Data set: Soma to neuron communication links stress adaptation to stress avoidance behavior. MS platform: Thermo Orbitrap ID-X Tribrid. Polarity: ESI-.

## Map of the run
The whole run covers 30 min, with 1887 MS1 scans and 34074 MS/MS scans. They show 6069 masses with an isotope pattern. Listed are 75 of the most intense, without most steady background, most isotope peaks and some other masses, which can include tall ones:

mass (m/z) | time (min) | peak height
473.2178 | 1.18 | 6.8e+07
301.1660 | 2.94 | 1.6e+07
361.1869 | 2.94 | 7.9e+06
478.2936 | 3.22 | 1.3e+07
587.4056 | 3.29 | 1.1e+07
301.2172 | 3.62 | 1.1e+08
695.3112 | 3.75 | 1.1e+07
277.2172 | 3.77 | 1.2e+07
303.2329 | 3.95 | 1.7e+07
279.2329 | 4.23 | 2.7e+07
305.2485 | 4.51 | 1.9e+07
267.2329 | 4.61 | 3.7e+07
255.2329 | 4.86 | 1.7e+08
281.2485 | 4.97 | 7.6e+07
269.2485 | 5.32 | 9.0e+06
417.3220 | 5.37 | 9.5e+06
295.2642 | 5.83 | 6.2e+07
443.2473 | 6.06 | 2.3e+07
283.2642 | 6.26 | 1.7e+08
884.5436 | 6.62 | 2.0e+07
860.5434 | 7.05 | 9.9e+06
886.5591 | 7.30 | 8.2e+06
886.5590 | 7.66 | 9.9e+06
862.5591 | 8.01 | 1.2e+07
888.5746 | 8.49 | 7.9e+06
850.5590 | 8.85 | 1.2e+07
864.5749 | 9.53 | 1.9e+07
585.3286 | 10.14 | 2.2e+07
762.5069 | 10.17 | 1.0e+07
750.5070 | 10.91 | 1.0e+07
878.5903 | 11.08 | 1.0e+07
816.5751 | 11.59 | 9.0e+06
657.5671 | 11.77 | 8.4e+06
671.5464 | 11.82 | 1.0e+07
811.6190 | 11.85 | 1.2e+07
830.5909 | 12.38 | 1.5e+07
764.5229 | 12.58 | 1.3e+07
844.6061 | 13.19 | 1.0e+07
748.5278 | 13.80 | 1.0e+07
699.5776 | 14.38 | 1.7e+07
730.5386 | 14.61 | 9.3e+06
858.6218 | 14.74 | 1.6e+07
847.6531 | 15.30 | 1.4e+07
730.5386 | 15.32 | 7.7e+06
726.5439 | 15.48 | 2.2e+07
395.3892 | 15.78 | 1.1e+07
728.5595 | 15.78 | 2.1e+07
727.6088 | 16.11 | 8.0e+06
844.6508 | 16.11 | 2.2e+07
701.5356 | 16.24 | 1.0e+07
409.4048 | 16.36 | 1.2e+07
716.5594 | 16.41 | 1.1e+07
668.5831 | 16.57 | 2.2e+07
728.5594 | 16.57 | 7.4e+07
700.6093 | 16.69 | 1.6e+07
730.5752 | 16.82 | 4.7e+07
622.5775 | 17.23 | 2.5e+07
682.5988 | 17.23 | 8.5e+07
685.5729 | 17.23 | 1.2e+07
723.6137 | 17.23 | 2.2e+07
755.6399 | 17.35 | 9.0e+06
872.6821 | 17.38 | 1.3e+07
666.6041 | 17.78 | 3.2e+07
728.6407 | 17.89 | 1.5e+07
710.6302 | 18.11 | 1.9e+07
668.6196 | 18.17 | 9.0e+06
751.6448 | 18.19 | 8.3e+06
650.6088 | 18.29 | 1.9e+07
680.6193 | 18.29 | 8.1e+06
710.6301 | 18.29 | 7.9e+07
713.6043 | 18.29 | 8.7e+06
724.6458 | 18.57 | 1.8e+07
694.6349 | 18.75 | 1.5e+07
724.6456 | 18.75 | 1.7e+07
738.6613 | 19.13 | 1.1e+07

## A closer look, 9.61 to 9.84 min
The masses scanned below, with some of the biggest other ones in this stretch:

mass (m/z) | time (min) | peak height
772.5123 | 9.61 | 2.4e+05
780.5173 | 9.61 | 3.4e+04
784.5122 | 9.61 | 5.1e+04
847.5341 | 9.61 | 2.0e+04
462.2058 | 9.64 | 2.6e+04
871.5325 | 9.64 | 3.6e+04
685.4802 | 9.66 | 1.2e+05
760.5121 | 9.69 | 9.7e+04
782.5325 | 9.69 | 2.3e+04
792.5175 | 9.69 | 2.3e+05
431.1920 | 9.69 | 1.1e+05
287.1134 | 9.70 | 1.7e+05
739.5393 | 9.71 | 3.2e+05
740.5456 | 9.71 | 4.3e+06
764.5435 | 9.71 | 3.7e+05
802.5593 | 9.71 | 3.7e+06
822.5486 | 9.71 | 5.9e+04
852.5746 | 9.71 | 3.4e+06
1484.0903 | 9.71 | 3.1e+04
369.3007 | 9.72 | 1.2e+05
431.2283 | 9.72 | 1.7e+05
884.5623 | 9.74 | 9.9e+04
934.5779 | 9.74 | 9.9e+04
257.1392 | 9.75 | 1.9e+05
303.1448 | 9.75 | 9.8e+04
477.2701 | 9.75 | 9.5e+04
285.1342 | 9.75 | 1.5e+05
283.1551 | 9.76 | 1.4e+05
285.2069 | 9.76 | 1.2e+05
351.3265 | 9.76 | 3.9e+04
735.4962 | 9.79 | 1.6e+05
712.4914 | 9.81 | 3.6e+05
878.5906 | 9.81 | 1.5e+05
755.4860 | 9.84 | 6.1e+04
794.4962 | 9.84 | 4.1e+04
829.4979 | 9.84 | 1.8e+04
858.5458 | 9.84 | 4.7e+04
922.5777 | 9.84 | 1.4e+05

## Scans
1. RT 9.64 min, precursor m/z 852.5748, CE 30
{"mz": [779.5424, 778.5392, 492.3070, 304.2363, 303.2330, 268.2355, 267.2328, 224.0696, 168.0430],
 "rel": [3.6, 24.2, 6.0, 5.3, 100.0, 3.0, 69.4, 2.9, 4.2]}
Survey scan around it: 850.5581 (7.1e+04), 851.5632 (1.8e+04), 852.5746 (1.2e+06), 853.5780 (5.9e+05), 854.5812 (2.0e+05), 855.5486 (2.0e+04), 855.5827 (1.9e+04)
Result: The fragments point to phosphatidylcholine: PC 17:1_20:4, C45H80NO8P, [M+CH3COO]-.
Assigned peaks:
- 778.5392 C44H77NO8P-
- 303.2330 C20H31O2-
- 267.2328 C17H31O2-
- 168.0430 C4H11NO4P-

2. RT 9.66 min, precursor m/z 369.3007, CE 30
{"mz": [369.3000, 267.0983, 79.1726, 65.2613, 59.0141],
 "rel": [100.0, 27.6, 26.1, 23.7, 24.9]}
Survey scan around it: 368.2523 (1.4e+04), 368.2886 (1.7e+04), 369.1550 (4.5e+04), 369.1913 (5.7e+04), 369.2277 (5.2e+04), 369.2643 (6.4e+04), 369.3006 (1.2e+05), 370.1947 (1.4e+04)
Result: The ion is C22H41O4-. A better scan would help confirm this. The spectrum may be mixed.

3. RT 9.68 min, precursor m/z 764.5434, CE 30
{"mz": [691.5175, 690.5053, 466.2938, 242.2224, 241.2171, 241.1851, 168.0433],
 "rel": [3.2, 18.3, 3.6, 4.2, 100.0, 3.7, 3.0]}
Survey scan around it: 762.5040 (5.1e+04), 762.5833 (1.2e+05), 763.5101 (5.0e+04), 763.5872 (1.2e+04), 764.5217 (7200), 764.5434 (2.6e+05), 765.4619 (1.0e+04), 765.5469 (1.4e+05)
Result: The fragments point to phosphatidylcholine: PC 15:0_15:0, C38H76NO8P, [M+CH3COO]-. Branching and the place of the chain on the backbone are not determined.
Assigned peaks:
- 241.2171 C15H29O2-

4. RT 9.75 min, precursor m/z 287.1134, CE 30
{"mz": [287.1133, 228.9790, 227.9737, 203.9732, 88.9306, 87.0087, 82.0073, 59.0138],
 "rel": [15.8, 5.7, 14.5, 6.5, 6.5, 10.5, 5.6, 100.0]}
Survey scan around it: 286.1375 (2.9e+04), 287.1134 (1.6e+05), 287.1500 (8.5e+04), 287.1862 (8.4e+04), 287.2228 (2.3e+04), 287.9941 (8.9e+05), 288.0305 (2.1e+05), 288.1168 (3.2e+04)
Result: Ion formula probably C13H19O7-. (p = 0.56) The spectrum may be mixed.
Assigned peaks:
- 287.1133 C13H19O7- precursor
- 87.0087 C3H3O3-
- 59.0138 C2H3O2-

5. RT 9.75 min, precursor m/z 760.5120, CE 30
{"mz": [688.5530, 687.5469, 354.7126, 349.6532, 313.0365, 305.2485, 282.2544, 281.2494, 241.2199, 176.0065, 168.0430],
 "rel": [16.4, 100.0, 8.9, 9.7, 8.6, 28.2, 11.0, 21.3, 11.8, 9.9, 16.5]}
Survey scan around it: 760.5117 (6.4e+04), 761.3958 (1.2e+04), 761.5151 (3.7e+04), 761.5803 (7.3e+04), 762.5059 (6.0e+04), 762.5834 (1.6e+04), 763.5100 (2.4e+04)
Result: The ion is C40H75NO10P-. A better scan would help confirm this.

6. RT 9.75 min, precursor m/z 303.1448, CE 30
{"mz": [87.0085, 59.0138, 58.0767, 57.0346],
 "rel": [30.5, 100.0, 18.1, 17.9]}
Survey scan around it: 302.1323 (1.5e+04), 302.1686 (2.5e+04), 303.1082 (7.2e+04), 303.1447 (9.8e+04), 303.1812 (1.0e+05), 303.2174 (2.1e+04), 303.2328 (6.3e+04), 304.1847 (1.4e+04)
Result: Ion formula probably C14H23O7-. (p = 0.74) The spectrum may be mixed.
Assigned peaks:
- 87.0085 C3H3O3-
- 59.0138 C2H3O2-
- 57.0346 C3H5O-

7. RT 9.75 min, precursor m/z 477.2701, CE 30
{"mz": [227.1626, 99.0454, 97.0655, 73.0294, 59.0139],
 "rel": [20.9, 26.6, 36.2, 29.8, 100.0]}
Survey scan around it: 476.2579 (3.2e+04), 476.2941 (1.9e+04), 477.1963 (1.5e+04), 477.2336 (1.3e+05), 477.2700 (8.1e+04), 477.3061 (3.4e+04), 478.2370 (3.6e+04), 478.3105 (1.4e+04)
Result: Ion formula probably C23H41O10-. Another ion of the same compound would help confirm this. (p = 0.78) The spectrum may be mixed.
Assigned peaks:
- 99.0454 C5H7O2-
- 97.0655 C6H9O-
- 73.0294 C3H5O2-
- 59.0139 C2H3O2-

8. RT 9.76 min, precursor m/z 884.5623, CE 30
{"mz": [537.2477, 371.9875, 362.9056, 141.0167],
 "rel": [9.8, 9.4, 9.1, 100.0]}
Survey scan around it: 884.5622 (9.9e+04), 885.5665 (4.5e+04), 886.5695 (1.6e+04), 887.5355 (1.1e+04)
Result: Ion formula probably C47H83NO12P-. Another ion of the same compound would help confirm this. Some main peaks are unassigned, so the spectrum may be mixed.

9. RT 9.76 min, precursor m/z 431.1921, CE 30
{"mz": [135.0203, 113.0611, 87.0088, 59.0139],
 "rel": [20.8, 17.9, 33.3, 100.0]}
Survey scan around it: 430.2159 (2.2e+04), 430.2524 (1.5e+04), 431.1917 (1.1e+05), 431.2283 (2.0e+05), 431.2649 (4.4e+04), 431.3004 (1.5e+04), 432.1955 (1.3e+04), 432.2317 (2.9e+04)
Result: The ion is C20H31O10-. A better scan would help confirm this. (p = 0.93) The spectrum may be mixed.
Assigned peaks:
- 113.0611 C6H9O2-
- 87.0088 C3H3O3-
- 59.0139 C2H3O2-

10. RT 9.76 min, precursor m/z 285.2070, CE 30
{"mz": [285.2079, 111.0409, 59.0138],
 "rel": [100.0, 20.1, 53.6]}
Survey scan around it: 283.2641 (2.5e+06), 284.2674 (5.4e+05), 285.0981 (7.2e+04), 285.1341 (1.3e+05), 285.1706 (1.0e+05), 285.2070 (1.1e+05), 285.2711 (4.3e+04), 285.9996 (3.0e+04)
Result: The ion is C16H29O4-. A better scan would help confirm this. (p = 0.97) The spectrum may be mixed.
Assigned peaks:
- 285.2079 C16H29O4- precursor
- 59.0138 C2H3O2-

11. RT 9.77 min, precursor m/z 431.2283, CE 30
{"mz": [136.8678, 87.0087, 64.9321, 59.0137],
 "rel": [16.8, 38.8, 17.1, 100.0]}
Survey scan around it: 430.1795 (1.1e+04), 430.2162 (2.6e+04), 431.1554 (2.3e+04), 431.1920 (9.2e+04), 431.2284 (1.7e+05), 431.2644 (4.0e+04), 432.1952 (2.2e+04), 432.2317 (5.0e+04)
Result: Ion formula probably C21H35O9-. (p = 0.54).
Assigned peaks:
- 87.0087 C3H3O3-
- 59.0137 C2H3O2-

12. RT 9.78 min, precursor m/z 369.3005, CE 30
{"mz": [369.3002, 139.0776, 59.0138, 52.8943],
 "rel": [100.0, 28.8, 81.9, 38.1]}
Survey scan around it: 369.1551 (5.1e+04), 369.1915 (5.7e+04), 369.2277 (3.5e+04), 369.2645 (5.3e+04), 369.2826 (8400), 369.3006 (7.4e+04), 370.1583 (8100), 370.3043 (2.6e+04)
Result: Ion C22H41O4-, likely [M-H]- of C22H42O4; structure open. (p = 0.77) The spectrum may be mixed.
Assigned peaks:
- 369.3002 C22H41O4- precursor
- 59.0138 C2H3O2-

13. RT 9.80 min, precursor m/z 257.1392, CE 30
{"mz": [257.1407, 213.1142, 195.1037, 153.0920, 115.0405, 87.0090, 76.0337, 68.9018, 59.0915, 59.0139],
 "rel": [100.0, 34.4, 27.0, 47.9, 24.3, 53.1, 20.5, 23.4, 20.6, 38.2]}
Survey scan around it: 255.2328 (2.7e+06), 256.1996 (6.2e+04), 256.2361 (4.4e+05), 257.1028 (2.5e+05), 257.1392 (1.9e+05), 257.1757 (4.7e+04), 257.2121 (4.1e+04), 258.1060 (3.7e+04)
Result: Ion formula probably C13H21O5-. (p = 0.87) The spectrum may be mixed.
Assigned peaks:
- 257.1407 C13H21O5- precursor
- 153.0920 C9H13O2-
- 115.0405 C5H7O3-
- 87.0090 C3H3O3-
- 59.0139 C2H3O2-

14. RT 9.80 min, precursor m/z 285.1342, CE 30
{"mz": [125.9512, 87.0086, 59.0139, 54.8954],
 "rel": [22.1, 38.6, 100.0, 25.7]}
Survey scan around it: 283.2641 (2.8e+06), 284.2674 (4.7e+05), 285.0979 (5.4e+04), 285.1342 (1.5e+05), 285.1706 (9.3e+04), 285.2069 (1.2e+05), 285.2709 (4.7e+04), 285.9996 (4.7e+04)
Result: Ion formula probably C14H21O6-. (p = 0.89) The spectrum may be mixed.
Assigned peaks:
- 87.0086 C3H3O3-
- 59.0139 C2H3O2-

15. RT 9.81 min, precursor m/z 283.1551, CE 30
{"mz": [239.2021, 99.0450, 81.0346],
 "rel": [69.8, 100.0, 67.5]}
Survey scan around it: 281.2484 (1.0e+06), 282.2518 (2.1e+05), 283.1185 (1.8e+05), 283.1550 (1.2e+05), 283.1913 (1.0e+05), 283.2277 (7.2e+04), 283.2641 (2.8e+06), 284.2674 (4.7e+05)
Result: Ion formula probably C15H23O5-. (p = 0.87) The spectrum may be mixed.
Assigned peaks:
- 99.0450 C5H7O2-
- 81.0346 C5H5O-

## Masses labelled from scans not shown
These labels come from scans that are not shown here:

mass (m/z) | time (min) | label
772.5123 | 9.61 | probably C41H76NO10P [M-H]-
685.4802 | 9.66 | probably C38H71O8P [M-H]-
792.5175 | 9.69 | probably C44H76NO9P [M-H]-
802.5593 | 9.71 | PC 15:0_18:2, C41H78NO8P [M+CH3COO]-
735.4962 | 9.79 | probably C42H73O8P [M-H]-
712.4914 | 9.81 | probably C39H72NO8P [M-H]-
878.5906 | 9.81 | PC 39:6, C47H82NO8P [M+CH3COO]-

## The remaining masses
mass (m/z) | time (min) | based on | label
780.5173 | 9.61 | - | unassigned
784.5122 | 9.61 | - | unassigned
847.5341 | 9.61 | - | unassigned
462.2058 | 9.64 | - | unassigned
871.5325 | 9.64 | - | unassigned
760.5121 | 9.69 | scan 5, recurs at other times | probably C40H75NO10P- (perhaps background, or a peak's tail)
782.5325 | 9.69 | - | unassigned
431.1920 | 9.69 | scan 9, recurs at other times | probably C20H31O10- (the spectrum may be mixed) (perhaps background, or a peak's tail)
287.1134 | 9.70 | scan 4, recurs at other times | tentatively C13H19O7- (the spectrum may be mixed) (perhaps background, or a peak's tail)
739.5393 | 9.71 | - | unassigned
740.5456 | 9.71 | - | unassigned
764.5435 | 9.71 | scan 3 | PC 15:0_15:0, C38H76NO8P [M+CH3COO]-
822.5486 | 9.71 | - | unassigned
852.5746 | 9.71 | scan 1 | PC 17:1_20:4, C45H80NO8P [M+CH3COO]-
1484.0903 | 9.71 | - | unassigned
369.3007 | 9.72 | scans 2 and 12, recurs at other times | probably C22H42O4 [M-H]- (the spectrum may be mixed) (perhaps background, or a peak's tail)
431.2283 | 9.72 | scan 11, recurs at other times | tentatively C21H35O9- (perhaps background, or a peak's tail)
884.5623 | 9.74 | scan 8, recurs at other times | tentatively C47H83NO12P- (the spectrum may be mixed) (perhaps background, or a peak's tail)
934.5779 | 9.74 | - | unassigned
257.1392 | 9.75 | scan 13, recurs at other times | tentatively C13H21O5- (the spectrum may be mixed) (perhaps background, or a peak's tail)
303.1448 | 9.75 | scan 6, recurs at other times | tentatively C14H23O7- (the spectrum may be mixed) (perhaps background, or a peak's tail)
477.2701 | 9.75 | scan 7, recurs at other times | tentatively C23H41O10- (the spectrum may be mixed) (perhaps background, or a peak's tail)
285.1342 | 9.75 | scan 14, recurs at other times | tentatively C14H21O6- (the spectrum may be mixed) (perhaps background, or a peak's tail)
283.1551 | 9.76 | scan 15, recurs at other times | tentatively C15H23O5- (the spectrum may be mixed) (perhaps background, or a peak's tail)
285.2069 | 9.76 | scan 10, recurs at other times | probably C16H29O4- (the spectrum may be mixed) (perhaps background, or a peak's tail)
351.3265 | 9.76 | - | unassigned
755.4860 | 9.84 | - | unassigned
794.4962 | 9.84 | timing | probably [M-H+CH3COONa]- of the molecule that gives 712.4914 (C39H72NO8P)
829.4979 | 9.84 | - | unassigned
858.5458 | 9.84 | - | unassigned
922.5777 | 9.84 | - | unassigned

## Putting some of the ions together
- At 9.81 min, 2 masses probably come from one molecule, C39H72NO8P: 712.4914 [M-H]- and 794.4962 [M-H+CH3COONa]-.